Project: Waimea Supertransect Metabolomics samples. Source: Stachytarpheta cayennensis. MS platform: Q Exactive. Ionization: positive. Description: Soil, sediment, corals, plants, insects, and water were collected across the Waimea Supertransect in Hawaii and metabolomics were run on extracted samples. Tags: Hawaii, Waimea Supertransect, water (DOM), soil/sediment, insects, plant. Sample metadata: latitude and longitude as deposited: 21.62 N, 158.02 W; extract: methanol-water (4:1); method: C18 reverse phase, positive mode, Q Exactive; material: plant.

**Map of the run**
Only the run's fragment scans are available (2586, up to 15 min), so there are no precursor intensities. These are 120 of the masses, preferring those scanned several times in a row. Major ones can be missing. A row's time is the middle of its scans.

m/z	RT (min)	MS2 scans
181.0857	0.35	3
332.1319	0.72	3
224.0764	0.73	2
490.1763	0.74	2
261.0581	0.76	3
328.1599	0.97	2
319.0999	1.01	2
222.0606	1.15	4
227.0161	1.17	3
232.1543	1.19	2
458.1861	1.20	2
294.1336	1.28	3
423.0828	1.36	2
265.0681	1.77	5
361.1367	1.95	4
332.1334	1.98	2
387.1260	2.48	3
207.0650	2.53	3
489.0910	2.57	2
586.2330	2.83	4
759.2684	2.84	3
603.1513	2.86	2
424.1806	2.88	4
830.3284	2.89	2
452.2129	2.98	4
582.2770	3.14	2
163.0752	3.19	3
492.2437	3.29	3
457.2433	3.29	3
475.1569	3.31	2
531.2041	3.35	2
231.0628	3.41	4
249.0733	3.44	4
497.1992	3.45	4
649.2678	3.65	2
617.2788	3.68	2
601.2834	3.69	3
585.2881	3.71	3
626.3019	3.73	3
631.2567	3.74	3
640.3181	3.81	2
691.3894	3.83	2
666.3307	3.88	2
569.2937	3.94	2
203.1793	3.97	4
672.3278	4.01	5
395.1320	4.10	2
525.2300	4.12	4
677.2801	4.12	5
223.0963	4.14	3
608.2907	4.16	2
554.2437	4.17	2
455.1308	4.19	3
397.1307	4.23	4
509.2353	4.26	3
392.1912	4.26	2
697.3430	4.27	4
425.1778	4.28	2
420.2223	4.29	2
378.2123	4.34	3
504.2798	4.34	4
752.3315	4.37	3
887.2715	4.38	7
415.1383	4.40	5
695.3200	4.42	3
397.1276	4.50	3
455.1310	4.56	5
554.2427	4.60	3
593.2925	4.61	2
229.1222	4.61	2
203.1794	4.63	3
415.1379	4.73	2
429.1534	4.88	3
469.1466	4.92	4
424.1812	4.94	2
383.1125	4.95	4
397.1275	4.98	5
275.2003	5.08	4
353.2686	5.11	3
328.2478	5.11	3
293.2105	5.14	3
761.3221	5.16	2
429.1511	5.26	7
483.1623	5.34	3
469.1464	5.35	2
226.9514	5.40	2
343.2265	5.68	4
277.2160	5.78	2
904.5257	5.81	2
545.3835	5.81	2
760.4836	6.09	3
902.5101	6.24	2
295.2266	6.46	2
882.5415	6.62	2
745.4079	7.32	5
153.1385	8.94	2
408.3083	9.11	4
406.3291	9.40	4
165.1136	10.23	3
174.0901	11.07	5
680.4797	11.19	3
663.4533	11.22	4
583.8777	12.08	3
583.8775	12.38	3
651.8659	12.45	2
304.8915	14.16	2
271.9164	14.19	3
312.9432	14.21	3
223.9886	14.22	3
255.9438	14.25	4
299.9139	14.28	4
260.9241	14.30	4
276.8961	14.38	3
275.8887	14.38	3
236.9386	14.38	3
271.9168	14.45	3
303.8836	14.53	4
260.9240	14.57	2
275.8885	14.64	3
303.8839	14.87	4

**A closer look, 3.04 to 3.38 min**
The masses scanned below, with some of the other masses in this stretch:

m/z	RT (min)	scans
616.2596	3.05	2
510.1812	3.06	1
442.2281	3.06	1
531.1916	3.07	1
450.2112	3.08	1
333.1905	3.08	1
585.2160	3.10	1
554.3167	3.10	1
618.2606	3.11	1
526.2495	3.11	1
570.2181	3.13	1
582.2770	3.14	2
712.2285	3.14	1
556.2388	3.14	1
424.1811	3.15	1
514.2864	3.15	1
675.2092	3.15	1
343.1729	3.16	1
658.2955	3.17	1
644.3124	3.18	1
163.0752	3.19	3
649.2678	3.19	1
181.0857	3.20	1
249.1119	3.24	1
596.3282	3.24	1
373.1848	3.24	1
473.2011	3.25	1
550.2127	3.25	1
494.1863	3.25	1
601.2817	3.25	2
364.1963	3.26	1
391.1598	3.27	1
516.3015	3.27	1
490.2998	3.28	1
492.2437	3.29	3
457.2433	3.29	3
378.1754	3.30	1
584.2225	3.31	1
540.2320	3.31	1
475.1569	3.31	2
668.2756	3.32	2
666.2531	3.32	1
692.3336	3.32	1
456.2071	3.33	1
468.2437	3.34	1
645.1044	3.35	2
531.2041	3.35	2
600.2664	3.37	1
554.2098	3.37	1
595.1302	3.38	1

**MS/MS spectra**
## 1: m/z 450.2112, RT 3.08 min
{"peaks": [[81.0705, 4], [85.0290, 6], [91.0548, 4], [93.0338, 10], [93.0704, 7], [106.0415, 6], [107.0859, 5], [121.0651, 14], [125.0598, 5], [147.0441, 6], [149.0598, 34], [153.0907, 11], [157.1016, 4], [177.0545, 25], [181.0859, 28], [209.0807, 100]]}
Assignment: Likely formula C23H28O8 ([M+NH4]+, ion C23H32NO8+).

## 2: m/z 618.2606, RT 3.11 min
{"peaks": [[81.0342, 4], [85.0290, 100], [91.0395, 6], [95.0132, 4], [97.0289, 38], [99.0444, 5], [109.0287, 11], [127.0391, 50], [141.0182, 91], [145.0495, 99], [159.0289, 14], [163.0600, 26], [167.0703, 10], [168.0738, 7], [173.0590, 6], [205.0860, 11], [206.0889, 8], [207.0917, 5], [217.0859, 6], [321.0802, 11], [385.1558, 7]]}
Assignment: Fragments: 145.0495 C6H9O4+, 141.0182 C6H5O4+, 85.0290 C4H5O2+. Likely formula C24H40O17 ([M+NH4]+, ion C24H44NO17+).

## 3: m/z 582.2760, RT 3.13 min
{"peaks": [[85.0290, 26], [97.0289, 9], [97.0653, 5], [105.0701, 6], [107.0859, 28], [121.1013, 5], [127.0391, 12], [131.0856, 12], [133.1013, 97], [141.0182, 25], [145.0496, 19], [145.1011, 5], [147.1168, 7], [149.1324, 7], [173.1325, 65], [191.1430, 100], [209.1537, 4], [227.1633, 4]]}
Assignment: Likely formula C25H40O14 ([M+NH4]+, ion C25H44NO14+).

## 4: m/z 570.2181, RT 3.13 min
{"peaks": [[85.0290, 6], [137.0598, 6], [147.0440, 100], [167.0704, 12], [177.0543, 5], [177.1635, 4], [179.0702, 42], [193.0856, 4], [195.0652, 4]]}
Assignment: Assigned product ions: 179.0702 C10H11O3+, 177.0543 C10H9O3+, 167.0704 C9H11O3+, 147.0440 C9H7O2+, 137.0598 C8H9O2+, 85.0290 C4H5O2+. Putatively Prinsepiol-4-O-Beta-D-Glucopyranoside (C26H32O13, [M+NH4]+): C12(O)COC(c3ccc(OC4OC(CO)C(O)C(O)C4O)c(OC)c3)C1(O)COC2c1ccc(O)c(OC)c1 Stereochemistry is not determined. (Lignan glycosides)

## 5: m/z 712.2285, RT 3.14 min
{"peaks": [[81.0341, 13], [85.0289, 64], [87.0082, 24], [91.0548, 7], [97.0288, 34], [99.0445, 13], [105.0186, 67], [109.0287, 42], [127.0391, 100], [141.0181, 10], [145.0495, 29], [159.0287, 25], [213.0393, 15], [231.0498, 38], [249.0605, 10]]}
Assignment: Likely formula C28H38O20 ([M+NH4]+, ion C28H42NO20+).

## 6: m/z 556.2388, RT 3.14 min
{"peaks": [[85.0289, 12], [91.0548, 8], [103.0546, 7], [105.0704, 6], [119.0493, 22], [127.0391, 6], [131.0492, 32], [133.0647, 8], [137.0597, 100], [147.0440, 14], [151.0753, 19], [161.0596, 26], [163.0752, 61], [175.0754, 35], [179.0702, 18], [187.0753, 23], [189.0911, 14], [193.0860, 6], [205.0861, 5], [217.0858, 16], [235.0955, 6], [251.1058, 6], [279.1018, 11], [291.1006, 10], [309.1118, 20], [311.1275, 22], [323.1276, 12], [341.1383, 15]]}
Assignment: Assigned product ions: 175.0754 C11H11O2+, 163.0752 C10H11O2+, 137.0597 C8H9O2+, 131.0492 C9H7O+. Tentatively COc1cc(C(OC2OC(CO)C(O)C(O)C2O)C(CO)Oc2ccc(C=CCO)cc2OC)ccc1O or a related isomer (C26H34O12, [M+NH4]+).

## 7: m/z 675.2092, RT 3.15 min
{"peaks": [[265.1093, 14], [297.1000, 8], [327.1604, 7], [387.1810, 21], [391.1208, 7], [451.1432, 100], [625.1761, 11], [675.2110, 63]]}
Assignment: Formula: undetermined. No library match.

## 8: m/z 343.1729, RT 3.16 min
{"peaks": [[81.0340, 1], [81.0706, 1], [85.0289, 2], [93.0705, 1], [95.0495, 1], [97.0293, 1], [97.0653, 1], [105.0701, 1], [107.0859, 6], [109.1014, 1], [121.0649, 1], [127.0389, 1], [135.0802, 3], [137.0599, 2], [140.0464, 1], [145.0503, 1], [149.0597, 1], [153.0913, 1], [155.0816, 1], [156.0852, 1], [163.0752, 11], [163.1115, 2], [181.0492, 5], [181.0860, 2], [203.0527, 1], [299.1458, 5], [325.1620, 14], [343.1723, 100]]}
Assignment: Precursor loses H2O to 325.1620. By mass alone: 163.1115 C11H15O+, 137.0599 C8H9O2+, 135.0802 C9H11O+, 107.0859 C8H11+, 85.0289 C4H5O2+. Formula candidates: C13H23N6O5+, score 0.51; C15H28NaO7+, score 0.19; C21H27O2S+, score 0.13. The first would be C13H22N6O5 as [M+H]+. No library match.

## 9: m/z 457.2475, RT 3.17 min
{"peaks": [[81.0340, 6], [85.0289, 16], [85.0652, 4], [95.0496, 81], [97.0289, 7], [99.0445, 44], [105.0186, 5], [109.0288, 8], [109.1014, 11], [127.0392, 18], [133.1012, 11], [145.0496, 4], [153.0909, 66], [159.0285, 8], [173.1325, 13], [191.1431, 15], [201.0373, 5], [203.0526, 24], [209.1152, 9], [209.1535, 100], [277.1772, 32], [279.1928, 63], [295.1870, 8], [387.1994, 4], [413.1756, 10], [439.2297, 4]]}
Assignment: By mass alone: 173.1325 C13H17+, 127.0392 C6H7O3+, 99.0445 C5H7O2+, 95.0496 C6H7O+, 85.0289 C4H5O2+. Formula: undetermined. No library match.

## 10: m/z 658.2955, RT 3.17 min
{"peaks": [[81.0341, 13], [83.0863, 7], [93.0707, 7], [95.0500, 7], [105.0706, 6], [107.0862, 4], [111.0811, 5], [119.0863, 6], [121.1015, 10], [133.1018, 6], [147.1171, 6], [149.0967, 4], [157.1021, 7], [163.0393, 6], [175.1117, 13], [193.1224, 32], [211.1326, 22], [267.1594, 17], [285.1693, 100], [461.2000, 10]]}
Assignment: By mass alone: 147.1171 C11H15+, 133.1018 C10H13+, 121.1015 C9H13+, 81.0341 C5H5O+. Formula: undetermined. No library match.

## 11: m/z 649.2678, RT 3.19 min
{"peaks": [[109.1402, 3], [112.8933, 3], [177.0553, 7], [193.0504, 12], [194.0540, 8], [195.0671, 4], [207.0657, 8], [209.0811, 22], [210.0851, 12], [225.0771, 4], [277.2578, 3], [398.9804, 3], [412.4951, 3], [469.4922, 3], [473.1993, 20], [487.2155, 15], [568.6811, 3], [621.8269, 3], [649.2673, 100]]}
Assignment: Likely formula C27H46O16 ([M+Na]+, ion C27H46NaO16+). Another ion of the same compound would help confirm this.

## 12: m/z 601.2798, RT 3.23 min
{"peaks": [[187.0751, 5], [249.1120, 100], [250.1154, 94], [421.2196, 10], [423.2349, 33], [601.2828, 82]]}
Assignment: Fragments: 423.2349 C21H36NaO7+, 421.2196 C21H34NaO7+, 249.1120 C14H17O4+. Best ion formula, uncertain: C27H46NaO13+.

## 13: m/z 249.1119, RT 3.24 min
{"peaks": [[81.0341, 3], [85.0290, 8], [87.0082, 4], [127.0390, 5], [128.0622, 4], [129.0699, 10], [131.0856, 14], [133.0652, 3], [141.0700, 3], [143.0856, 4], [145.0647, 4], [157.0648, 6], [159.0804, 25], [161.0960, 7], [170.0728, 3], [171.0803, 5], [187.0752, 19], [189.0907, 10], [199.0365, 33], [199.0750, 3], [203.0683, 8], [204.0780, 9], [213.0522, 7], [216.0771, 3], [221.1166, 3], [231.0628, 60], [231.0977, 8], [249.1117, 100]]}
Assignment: Precursor loses C2H4O2 to 189.0907. Composition C14H17O4+; not identified further. This scan alone may not settle the call.

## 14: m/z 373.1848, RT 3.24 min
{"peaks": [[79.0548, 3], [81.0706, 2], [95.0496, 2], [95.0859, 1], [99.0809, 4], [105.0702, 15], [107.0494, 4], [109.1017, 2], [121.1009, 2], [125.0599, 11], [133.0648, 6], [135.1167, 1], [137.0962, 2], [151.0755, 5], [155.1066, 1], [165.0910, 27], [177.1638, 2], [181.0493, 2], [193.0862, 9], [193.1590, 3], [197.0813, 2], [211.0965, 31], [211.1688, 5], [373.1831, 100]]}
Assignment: By mass alone: 125.0599 C7H9O2+, 107.0494 C7H7O+, 105.0702 C8H9+, 99.0809 C6H11O+, 79.0548 C6H7+. Formula candidates: C18H29O8+, score 0.79. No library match.

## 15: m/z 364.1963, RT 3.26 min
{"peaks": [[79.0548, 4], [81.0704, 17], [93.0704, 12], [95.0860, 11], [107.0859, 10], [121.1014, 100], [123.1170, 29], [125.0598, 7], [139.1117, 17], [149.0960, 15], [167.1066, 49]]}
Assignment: Fragment formulas: 167.1066 C10H15O2+, 149.0960 C10H13O+, 139.1117 C9H15O+, 123.1170 C9H15+, 121.1014 C9H13+, 81.0704 C6H9+. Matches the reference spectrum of [(2S,3R,4S,5S,6R)-3,4,5-trihydroxy-6-(hydroxymethyl)oxan-2-yl] (2E,6E)-8-hydroxy-2,6-dimethylocta-2,6-dienoate. Formula C16H26O8, ion [M+NH4]+, structure CC(=CCO)CCC=C(C)C(=O)OC1OC(CO)C(O)C(O)C1O. Regioisomers cannot be ruled out by MS2. Compound class: Prenol lipids.

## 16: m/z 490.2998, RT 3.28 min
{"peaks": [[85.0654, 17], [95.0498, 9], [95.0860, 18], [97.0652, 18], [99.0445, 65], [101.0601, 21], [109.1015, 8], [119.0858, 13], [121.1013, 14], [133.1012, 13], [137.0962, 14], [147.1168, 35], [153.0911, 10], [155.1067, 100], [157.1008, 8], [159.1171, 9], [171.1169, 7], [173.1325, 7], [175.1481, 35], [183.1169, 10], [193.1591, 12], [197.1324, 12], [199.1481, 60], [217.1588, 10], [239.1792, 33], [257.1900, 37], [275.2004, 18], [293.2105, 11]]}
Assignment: By mass alone: 155.1067 C9H15O2+, 147.1168 C11H15+, 101.0601 C5H9O2+, 99.0445 C5H7O2+, 95.0860 C7H11+. Formula candidates: C24H44NO9+, score 0.49; C28H44NO4S+, score 0.11. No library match.

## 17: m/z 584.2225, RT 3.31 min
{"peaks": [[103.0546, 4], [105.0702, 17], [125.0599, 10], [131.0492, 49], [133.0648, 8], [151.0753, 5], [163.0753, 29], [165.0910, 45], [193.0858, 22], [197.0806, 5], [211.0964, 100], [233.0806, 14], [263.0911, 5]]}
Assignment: By mass alone: 125.0599 C7H9O2+, 105.0702 C8H9+. Formula: undetermined. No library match.

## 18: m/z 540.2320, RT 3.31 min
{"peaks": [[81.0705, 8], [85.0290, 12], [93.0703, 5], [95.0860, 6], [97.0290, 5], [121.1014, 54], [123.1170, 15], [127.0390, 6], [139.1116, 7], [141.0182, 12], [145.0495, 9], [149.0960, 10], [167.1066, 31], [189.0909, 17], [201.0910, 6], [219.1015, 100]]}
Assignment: By mass alone: 149.0960 C10H13O+, 145.0495 C6H9O4+, 123.1170 C9H15+, 121.1014 C9H13+, 85.0290 C4H5O2+. Formula: undetermined. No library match.

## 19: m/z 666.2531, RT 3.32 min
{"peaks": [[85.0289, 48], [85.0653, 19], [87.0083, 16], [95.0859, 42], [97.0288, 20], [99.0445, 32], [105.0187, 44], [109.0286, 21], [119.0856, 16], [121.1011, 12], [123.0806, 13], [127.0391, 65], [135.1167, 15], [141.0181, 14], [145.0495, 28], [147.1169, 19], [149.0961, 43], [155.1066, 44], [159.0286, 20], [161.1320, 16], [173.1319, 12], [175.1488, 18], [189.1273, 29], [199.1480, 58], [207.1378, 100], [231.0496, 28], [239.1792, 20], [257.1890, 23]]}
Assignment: By mass alone: 155.1066 C9H15O2+, 149.0961 C10H13O+, 127.0391 C6H7O3+, 105.0187 C3H5O4+, 85.0289 C4H5O2+. Formula candidates: C27H44N3O14S+, score 0.58; C35H40NO12+, score 0.20. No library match.

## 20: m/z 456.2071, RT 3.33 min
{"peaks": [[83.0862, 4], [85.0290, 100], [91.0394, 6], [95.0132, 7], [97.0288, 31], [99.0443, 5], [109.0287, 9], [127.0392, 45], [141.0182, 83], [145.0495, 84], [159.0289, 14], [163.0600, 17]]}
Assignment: Fragment formulas: 145.0495 C6H9O4+, 85.0290 C4H5O2+. Likely formula C18H30O12 ([M+NH4]+, ion C18H34NO12+). Class: Fatty Acyls.

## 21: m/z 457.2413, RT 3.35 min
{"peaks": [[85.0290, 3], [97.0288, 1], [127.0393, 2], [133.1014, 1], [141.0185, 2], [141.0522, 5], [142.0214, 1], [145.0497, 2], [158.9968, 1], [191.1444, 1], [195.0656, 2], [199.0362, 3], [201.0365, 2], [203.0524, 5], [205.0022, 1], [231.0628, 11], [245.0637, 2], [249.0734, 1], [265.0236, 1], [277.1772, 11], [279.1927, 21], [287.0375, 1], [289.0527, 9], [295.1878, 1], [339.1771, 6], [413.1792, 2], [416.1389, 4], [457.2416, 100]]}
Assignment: Likely formula C21H38O9 ([M+Na]+, ion C21H38NaO9+).
Possible structures for C21H38O9 [M+Na]+ (probability): C=CC(C)(CCC=C(C)CC(O)C(O)C(C)(C)O)OC1OC(CO)C(O)C(O)C1O (in silico) 0.15 | CC(=CCOC1OC(CO)C(O)C(O)C1O)CCC=C(C)CC(O)C(O)C(C)(C)O (in silico) 0.03 | none of these 0.82

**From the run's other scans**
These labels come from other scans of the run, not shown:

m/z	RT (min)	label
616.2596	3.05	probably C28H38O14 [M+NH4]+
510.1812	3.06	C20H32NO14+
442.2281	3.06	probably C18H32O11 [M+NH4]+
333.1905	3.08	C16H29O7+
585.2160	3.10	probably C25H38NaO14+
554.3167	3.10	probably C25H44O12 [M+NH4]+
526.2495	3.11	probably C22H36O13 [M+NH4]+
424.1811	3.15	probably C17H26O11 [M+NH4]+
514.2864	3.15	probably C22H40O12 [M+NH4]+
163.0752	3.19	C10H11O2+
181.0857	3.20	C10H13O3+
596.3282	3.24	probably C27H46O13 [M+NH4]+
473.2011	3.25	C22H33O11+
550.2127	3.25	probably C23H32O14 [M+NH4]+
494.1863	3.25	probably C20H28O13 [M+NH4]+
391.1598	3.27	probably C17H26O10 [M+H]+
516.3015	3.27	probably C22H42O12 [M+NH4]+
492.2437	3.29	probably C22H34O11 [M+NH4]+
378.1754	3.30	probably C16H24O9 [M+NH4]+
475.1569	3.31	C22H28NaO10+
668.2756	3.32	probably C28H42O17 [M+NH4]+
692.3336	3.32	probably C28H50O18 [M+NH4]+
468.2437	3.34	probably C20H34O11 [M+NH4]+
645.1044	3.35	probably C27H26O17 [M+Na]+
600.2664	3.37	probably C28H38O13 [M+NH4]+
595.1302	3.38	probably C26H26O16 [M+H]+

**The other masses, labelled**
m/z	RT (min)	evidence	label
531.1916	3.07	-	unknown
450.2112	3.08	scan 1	probably C23H28O8 [M+NH4]+
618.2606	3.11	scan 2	probably C24H40O17 [M+NH4]+
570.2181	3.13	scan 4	putatively Prinsepiol-4-O-Beta-D-Glucopyranoside or an isomer, C26H32O13 [M+NH4]+
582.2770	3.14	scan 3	probably C25H40O14 [M+NH4]+
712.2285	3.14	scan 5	probably C28H38O20 [M+NH4]+
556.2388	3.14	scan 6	tentatively COc1cc(C(OC2OC(CO)C(O)C(O)C2O)C(CO)Oc2ccc(C=CCO)cc2OC)ccc1O or an isomer, C26H34O12 [M+NH4]+
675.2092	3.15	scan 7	unknown
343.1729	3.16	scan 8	unknown
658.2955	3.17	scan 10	unknown
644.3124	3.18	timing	probably [M+NH4]+ of the molecule that gives 649.2678 (C27H46O16)
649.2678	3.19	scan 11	probably C27H46O16 [M+Na]+
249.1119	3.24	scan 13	probably C14H17O4+
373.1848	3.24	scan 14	unknown
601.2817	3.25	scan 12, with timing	probably [M+Na]+ of the molecule that gives 596.3282 (C27H46O13)
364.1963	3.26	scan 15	putatively [(2S,3R,4S,5S,6R)-3,4,5-trihydroxy-6-(hydroxymethyl)oxan-2-yl] (2E,6E)-8-hydroxy-2,6-dimethylocta-2,6-dienoate or an isomer, C16H26O8 [M+NH4]+
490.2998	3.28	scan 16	unknown
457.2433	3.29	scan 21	probably C21H38O9 [M+Na]+
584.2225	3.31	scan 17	unknown
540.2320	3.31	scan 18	unknown
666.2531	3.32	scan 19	unknown
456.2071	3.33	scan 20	probably C18H30O12 [M+NH4]+
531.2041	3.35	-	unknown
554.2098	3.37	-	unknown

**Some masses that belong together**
- At 3.19 min, 2 masses probably come from one molecule, C27H46O16: 649.2678 [M+Na]+ and 644.3124 [M+NH4]+.
- At 3.24 min, 2 masses probably come from one molecule, C27H46O13: 596.3282 [M+NH4]+ and 601.2817 [M+Na]+.